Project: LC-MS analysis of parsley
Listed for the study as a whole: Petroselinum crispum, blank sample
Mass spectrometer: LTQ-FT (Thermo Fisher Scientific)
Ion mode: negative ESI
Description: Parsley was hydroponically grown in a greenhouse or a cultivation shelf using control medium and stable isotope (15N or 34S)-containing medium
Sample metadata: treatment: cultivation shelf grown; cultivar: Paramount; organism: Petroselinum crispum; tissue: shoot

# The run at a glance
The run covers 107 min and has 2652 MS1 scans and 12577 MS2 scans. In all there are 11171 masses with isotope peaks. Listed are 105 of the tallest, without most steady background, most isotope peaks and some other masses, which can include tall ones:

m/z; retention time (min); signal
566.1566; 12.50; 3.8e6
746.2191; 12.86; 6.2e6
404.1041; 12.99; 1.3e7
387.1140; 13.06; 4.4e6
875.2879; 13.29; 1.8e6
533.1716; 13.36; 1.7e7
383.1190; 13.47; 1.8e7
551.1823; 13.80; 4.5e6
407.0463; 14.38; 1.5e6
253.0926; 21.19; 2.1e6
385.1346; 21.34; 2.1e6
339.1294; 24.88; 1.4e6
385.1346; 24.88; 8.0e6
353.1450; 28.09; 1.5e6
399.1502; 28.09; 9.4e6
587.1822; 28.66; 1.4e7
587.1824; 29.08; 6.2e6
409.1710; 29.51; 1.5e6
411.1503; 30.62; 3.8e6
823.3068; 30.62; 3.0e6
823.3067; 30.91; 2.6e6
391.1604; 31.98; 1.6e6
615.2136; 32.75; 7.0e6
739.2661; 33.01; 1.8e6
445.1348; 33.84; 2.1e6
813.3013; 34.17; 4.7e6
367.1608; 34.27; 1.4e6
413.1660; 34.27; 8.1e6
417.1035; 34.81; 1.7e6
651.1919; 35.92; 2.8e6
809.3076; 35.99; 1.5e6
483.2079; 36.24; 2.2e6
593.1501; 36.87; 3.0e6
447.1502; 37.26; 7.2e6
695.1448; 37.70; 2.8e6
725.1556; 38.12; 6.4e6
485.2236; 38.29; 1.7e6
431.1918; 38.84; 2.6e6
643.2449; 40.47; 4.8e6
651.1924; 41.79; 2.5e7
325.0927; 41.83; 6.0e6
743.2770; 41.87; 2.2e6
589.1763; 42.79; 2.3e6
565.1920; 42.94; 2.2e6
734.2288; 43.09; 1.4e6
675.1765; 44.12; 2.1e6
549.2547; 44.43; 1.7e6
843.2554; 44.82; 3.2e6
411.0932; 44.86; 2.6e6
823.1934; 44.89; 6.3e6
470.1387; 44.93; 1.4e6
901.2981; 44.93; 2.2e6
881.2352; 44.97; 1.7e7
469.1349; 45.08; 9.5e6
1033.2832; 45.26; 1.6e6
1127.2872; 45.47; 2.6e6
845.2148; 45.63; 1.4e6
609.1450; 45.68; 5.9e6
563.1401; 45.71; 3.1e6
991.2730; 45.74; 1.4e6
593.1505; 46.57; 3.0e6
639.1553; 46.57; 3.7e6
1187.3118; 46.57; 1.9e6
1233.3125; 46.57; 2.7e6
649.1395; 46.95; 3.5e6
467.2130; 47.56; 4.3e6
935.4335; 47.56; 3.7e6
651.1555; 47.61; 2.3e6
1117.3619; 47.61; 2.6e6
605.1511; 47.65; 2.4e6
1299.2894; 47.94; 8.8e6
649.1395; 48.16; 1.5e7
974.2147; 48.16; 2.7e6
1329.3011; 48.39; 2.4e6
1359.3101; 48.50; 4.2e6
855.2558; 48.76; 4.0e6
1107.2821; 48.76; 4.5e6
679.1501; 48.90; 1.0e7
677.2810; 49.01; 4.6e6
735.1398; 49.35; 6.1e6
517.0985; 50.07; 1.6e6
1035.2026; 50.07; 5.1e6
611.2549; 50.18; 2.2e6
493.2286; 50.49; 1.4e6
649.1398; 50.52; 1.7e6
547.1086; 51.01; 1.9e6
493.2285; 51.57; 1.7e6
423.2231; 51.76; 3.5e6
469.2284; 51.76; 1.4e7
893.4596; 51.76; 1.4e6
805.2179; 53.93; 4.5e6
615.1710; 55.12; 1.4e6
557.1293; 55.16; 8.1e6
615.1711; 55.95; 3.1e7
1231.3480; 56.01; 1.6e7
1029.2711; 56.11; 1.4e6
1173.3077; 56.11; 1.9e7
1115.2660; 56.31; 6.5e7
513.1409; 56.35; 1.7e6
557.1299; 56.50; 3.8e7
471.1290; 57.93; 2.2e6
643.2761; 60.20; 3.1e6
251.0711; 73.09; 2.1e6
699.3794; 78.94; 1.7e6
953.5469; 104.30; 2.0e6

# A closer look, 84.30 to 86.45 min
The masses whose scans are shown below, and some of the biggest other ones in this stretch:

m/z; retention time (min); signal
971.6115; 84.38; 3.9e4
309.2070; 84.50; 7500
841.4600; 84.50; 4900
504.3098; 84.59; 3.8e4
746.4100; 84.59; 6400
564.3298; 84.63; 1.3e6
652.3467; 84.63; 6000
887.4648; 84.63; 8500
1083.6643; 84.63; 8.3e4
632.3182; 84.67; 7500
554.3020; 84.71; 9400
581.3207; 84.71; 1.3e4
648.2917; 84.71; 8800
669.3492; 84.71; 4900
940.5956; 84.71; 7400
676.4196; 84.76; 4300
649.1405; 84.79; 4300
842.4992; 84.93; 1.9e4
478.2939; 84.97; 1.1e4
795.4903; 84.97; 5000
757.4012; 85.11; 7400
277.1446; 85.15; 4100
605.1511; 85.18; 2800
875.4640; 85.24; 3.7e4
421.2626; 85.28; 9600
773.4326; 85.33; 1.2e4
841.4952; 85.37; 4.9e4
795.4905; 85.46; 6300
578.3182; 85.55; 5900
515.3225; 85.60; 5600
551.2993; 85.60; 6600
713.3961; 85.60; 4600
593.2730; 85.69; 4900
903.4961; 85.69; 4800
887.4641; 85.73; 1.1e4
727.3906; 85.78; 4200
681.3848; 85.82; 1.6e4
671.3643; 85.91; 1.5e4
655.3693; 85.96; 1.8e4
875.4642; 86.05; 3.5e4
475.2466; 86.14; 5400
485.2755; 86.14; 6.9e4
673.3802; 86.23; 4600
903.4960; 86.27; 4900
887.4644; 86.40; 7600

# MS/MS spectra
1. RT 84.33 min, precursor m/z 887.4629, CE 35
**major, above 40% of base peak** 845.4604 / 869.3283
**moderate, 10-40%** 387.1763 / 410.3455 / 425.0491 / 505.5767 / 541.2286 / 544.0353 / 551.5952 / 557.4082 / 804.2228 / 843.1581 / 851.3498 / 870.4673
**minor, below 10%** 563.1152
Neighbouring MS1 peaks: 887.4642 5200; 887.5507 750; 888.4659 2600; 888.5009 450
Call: Tentative composition C44H71O18-. Some main peaks are unassigned, so the spectrum may be mixed.

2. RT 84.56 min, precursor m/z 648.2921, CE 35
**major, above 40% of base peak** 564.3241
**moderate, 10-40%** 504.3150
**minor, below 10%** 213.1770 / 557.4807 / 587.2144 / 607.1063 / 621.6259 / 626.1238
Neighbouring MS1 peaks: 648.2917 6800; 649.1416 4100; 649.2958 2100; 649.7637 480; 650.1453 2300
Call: No confident match or formula.

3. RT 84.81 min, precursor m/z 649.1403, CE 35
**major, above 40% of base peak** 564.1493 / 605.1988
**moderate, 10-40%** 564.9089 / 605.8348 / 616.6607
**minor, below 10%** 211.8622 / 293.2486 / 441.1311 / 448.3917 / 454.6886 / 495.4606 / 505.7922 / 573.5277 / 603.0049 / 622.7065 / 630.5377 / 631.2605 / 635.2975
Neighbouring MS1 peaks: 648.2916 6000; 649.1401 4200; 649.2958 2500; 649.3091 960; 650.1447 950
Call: Tentative composition C29H29O17-. A better scan would help confirm this. Some main peaks are unassigned, so the spectrum may be mixed.

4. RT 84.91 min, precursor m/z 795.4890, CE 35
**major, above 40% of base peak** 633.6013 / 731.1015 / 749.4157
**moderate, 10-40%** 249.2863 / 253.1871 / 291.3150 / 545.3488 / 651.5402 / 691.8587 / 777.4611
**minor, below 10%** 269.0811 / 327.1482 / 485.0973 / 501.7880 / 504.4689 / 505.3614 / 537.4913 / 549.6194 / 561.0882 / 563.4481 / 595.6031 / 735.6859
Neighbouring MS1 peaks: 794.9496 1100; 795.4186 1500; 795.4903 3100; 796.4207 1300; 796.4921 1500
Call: Tentative composition C43H71O13-. Some main peaks are unassigned, so the spectrum may be mixed.

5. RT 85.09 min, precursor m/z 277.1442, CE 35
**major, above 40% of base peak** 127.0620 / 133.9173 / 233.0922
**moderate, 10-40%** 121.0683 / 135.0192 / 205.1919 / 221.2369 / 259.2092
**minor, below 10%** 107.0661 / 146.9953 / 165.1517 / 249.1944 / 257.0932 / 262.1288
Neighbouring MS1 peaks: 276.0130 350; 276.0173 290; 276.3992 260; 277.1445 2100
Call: Tentative composition C16H21O4-. A better scan would help confirm this. Some main peaks are unassigned, so the spectrum may be mixed.

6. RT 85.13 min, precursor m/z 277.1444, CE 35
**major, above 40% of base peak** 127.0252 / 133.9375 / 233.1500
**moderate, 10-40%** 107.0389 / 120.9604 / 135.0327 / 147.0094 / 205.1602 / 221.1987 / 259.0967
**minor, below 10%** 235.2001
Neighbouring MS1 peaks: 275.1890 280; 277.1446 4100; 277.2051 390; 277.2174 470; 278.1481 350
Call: Tentative composition C16H21O4-. Some main peaks are unassigned, so the spectrum may be mixed.

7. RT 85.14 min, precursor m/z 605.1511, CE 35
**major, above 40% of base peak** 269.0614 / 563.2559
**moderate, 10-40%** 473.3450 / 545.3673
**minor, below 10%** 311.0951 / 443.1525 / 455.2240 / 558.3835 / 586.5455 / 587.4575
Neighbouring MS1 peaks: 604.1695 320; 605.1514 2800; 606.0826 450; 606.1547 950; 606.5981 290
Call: Tentative composition C28H29O15-.

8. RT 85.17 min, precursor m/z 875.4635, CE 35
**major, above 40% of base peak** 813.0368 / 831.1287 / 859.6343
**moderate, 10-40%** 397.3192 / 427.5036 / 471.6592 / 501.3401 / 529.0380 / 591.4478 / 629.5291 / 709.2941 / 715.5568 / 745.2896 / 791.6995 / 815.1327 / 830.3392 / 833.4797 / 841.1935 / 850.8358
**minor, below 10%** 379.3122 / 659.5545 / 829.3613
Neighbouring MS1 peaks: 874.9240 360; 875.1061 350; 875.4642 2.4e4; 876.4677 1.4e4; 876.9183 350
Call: Tentative composition C43H71O18-. Some main peaks are unassigned, so the spectrum may be mixed.

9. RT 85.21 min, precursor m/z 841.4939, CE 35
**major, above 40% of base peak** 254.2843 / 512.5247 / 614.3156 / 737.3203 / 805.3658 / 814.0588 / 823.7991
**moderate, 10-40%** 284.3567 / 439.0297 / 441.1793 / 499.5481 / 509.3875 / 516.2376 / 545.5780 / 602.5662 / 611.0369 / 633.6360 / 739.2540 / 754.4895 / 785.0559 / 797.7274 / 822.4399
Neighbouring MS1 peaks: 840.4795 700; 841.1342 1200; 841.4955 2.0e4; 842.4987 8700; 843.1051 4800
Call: Tentative composition C44H73O15-. This ion alone may not settle the call. Some main peaks are unassigned, so the spectrum may be mixed.

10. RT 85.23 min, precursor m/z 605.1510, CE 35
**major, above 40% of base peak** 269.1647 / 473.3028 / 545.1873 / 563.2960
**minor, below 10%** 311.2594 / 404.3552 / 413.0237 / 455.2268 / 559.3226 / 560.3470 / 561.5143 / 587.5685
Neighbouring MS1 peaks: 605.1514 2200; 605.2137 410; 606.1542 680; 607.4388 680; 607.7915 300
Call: Tentative composition C28H29O15-. A better scan would help confirm this. Some main peaks are unassigned, so the spectrum may be mixed.

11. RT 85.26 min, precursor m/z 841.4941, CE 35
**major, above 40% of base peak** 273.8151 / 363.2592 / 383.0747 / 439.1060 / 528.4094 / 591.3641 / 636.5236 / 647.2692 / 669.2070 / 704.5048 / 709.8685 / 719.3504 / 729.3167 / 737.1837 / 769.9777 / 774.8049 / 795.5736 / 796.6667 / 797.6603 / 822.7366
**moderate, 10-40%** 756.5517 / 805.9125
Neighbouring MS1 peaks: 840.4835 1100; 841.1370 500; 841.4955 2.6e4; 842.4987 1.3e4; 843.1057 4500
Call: Tentative composition C44H73O15-. This ion alone may not settle the call. Some main peaks are unassigned, so the spectrum may be mixed.

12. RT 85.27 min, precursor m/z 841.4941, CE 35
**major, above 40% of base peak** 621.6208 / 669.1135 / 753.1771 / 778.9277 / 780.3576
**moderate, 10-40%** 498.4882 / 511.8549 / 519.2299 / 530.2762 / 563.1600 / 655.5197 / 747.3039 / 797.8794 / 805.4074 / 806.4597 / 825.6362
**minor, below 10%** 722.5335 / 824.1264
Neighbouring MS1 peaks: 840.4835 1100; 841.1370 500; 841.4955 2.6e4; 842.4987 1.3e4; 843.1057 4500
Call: Tentative composition C44H73O15-. This ion alone may not settle the call. Some main peaks are unassigned, so the spectrum may be mixed.

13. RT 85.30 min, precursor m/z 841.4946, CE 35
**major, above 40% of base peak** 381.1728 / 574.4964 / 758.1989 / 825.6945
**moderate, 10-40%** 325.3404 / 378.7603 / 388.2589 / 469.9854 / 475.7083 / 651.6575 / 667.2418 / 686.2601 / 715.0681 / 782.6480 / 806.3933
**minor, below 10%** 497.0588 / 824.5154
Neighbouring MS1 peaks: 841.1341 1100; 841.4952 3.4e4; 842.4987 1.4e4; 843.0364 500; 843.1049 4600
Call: Tentative composition C44H73O15-. This ion alone may not settle the call. Some main peaks are unassigned, so the spectrum may be mixed.

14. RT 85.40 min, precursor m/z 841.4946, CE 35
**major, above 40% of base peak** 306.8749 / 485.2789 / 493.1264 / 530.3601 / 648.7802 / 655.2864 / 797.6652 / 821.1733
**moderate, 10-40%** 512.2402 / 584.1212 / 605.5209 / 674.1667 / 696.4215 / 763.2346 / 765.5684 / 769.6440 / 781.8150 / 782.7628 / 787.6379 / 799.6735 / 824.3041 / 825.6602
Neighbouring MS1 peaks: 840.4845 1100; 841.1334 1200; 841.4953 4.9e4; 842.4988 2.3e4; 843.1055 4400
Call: Tentative composition C44H73O15-. This ion alone may not settle the call. Some main peaks are unassigned, so the spectrum may be mixed.

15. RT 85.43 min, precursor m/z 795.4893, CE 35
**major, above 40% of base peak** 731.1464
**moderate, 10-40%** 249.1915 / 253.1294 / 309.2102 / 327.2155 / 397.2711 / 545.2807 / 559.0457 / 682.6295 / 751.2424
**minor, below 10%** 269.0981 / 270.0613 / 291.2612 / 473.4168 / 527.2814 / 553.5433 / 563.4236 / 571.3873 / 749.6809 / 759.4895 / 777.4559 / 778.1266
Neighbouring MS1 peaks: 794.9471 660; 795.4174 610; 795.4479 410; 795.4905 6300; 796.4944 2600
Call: Tentative composition C43H71O13-. A better scan would help confirm this. Some main peaks are unassigned, so the spectrum may be mixed.

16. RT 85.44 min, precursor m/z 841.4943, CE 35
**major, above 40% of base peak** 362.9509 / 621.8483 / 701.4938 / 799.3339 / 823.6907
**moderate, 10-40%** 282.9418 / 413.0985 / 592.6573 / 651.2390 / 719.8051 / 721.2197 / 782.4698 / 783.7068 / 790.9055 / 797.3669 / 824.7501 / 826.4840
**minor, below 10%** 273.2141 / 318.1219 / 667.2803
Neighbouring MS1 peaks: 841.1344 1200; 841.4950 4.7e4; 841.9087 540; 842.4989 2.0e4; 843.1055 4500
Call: Tentative composition C44H73O15-. This ion alone may not settle the call. Some main peaks are unassigned, so the spectrum may be mixed.

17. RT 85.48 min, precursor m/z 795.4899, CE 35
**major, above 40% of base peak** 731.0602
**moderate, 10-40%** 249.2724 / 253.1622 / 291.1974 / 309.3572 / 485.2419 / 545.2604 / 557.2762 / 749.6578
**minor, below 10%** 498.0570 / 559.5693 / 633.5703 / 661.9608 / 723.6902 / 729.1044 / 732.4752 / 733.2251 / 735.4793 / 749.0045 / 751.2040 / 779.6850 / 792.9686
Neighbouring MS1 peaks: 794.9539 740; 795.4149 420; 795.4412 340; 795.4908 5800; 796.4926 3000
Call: Tentative composition C43H71O13-. Some main peaks are unassigned, so the spectrum may be mixed.

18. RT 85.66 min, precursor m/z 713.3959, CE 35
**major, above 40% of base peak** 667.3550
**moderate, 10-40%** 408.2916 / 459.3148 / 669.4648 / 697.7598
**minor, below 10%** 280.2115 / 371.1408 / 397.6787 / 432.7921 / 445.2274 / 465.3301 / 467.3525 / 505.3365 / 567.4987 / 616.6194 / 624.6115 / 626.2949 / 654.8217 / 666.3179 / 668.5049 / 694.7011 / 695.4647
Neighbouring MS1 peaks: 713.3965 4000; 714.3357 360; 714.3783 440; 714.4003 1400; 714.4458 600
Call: Mass differences fit C2H6O to 667.3550. Ranked ion formulas (unconfirmed): C46H53N2O5-, score 0.08.

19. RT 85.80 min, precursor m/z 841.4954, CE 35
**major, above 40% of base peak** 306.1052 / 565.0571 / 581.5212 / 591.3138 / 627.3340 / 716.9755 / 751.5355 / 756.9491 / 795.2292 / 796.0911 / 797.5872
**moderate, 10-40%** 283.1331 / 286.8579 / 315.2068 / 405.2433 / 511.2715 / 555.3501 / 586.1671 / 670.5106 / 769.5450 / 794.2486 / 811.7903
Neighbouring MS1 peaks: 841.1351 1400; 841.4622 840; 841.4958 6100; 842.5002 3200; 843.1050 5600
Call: Tentative composition C44H73O15-. This ion alone may not settle the call. Some main peaks are unassigned, so the spectrum may be mixed.

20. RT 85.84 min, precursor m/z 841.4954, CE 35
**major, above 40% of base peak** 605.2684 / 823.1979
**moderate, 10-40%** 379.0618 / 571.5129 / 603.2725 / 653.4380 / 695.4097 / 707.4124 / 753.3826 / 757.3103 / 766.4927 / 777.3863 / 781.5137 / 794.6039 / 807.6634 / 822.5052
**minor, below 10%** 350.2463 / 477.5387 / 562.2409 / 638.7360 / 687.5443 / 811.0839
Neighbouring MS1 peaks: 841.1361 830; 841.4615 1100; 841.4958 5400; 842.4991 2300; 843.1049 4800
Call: Tentative composition C44H73O15-. This ion alone may not settle the call. Some main peaks are unassigned, so the spectrum may be mixed.

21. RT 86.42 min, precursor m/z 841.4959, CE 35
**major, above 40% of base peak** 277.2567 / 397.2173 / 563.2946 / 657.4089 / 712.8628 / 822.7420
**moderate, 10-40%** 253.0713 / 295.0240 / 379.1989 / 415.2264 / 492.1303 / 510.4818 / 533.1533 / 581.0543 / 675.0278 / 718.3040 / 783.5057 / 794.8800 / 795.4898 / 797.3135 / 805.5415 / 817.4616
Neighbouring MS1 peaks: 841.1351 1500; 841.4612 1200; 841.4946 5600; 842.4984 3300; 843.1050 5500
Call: Tentative composition C44H73O15-. Some main peaks are unassigned, so the spectrum may be mixed.

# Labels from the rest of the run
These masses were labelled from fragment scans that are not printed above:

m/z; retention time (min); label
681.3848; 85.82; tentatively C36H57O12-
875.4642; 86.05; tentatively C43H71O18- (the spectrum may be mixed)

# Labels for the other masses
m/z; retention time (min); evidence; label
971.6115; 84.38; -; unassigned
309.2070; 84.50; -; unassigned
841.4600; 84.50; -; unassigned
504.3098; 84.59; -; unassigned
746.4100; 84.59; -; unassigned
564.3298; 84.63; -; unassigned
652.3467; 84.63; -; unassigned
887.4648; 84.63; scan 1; tentatively C44H71O18- (the spectrum may be mixed)
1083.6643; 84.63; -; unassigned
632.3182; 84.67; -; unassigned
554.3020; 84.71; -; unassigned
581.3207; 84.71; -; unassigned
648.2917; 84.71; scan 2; unassigned
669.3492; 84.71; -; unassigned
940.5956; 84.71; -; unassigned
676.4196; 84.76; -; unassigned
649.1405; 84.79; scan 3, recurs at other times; tentatively C29H29O17- (the spectrum may be mixed) (perhaps background, or a peak's tail)
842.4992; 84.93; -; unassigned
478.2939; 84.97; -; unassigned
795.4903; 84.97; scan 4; tentatively C43H71O13- (the spectrum may be mixed)
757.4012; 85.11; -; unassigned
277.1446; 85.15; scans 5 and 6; tentatively C16H21O4- (the spectrum may be mixed)
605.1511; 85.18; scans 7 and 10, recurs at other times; tentatively C28H29O15- (perhaps background, or a peak's tail)
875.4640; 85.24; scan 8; tentatively C43H71O18- (the spectrum may be mixed)
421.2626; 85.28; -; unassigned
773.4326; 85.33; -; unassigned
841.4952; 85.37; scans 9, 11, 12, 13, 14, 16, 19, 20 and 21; tentatively C44H73O15- (the spectrum may be mixed)
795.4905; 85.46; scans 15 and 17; tentatively C43H71O13- (the spectrum may be mixed)
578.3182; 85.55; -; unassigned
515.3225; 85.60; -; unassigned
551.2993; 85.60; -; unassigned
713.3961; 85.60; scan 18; unassigned
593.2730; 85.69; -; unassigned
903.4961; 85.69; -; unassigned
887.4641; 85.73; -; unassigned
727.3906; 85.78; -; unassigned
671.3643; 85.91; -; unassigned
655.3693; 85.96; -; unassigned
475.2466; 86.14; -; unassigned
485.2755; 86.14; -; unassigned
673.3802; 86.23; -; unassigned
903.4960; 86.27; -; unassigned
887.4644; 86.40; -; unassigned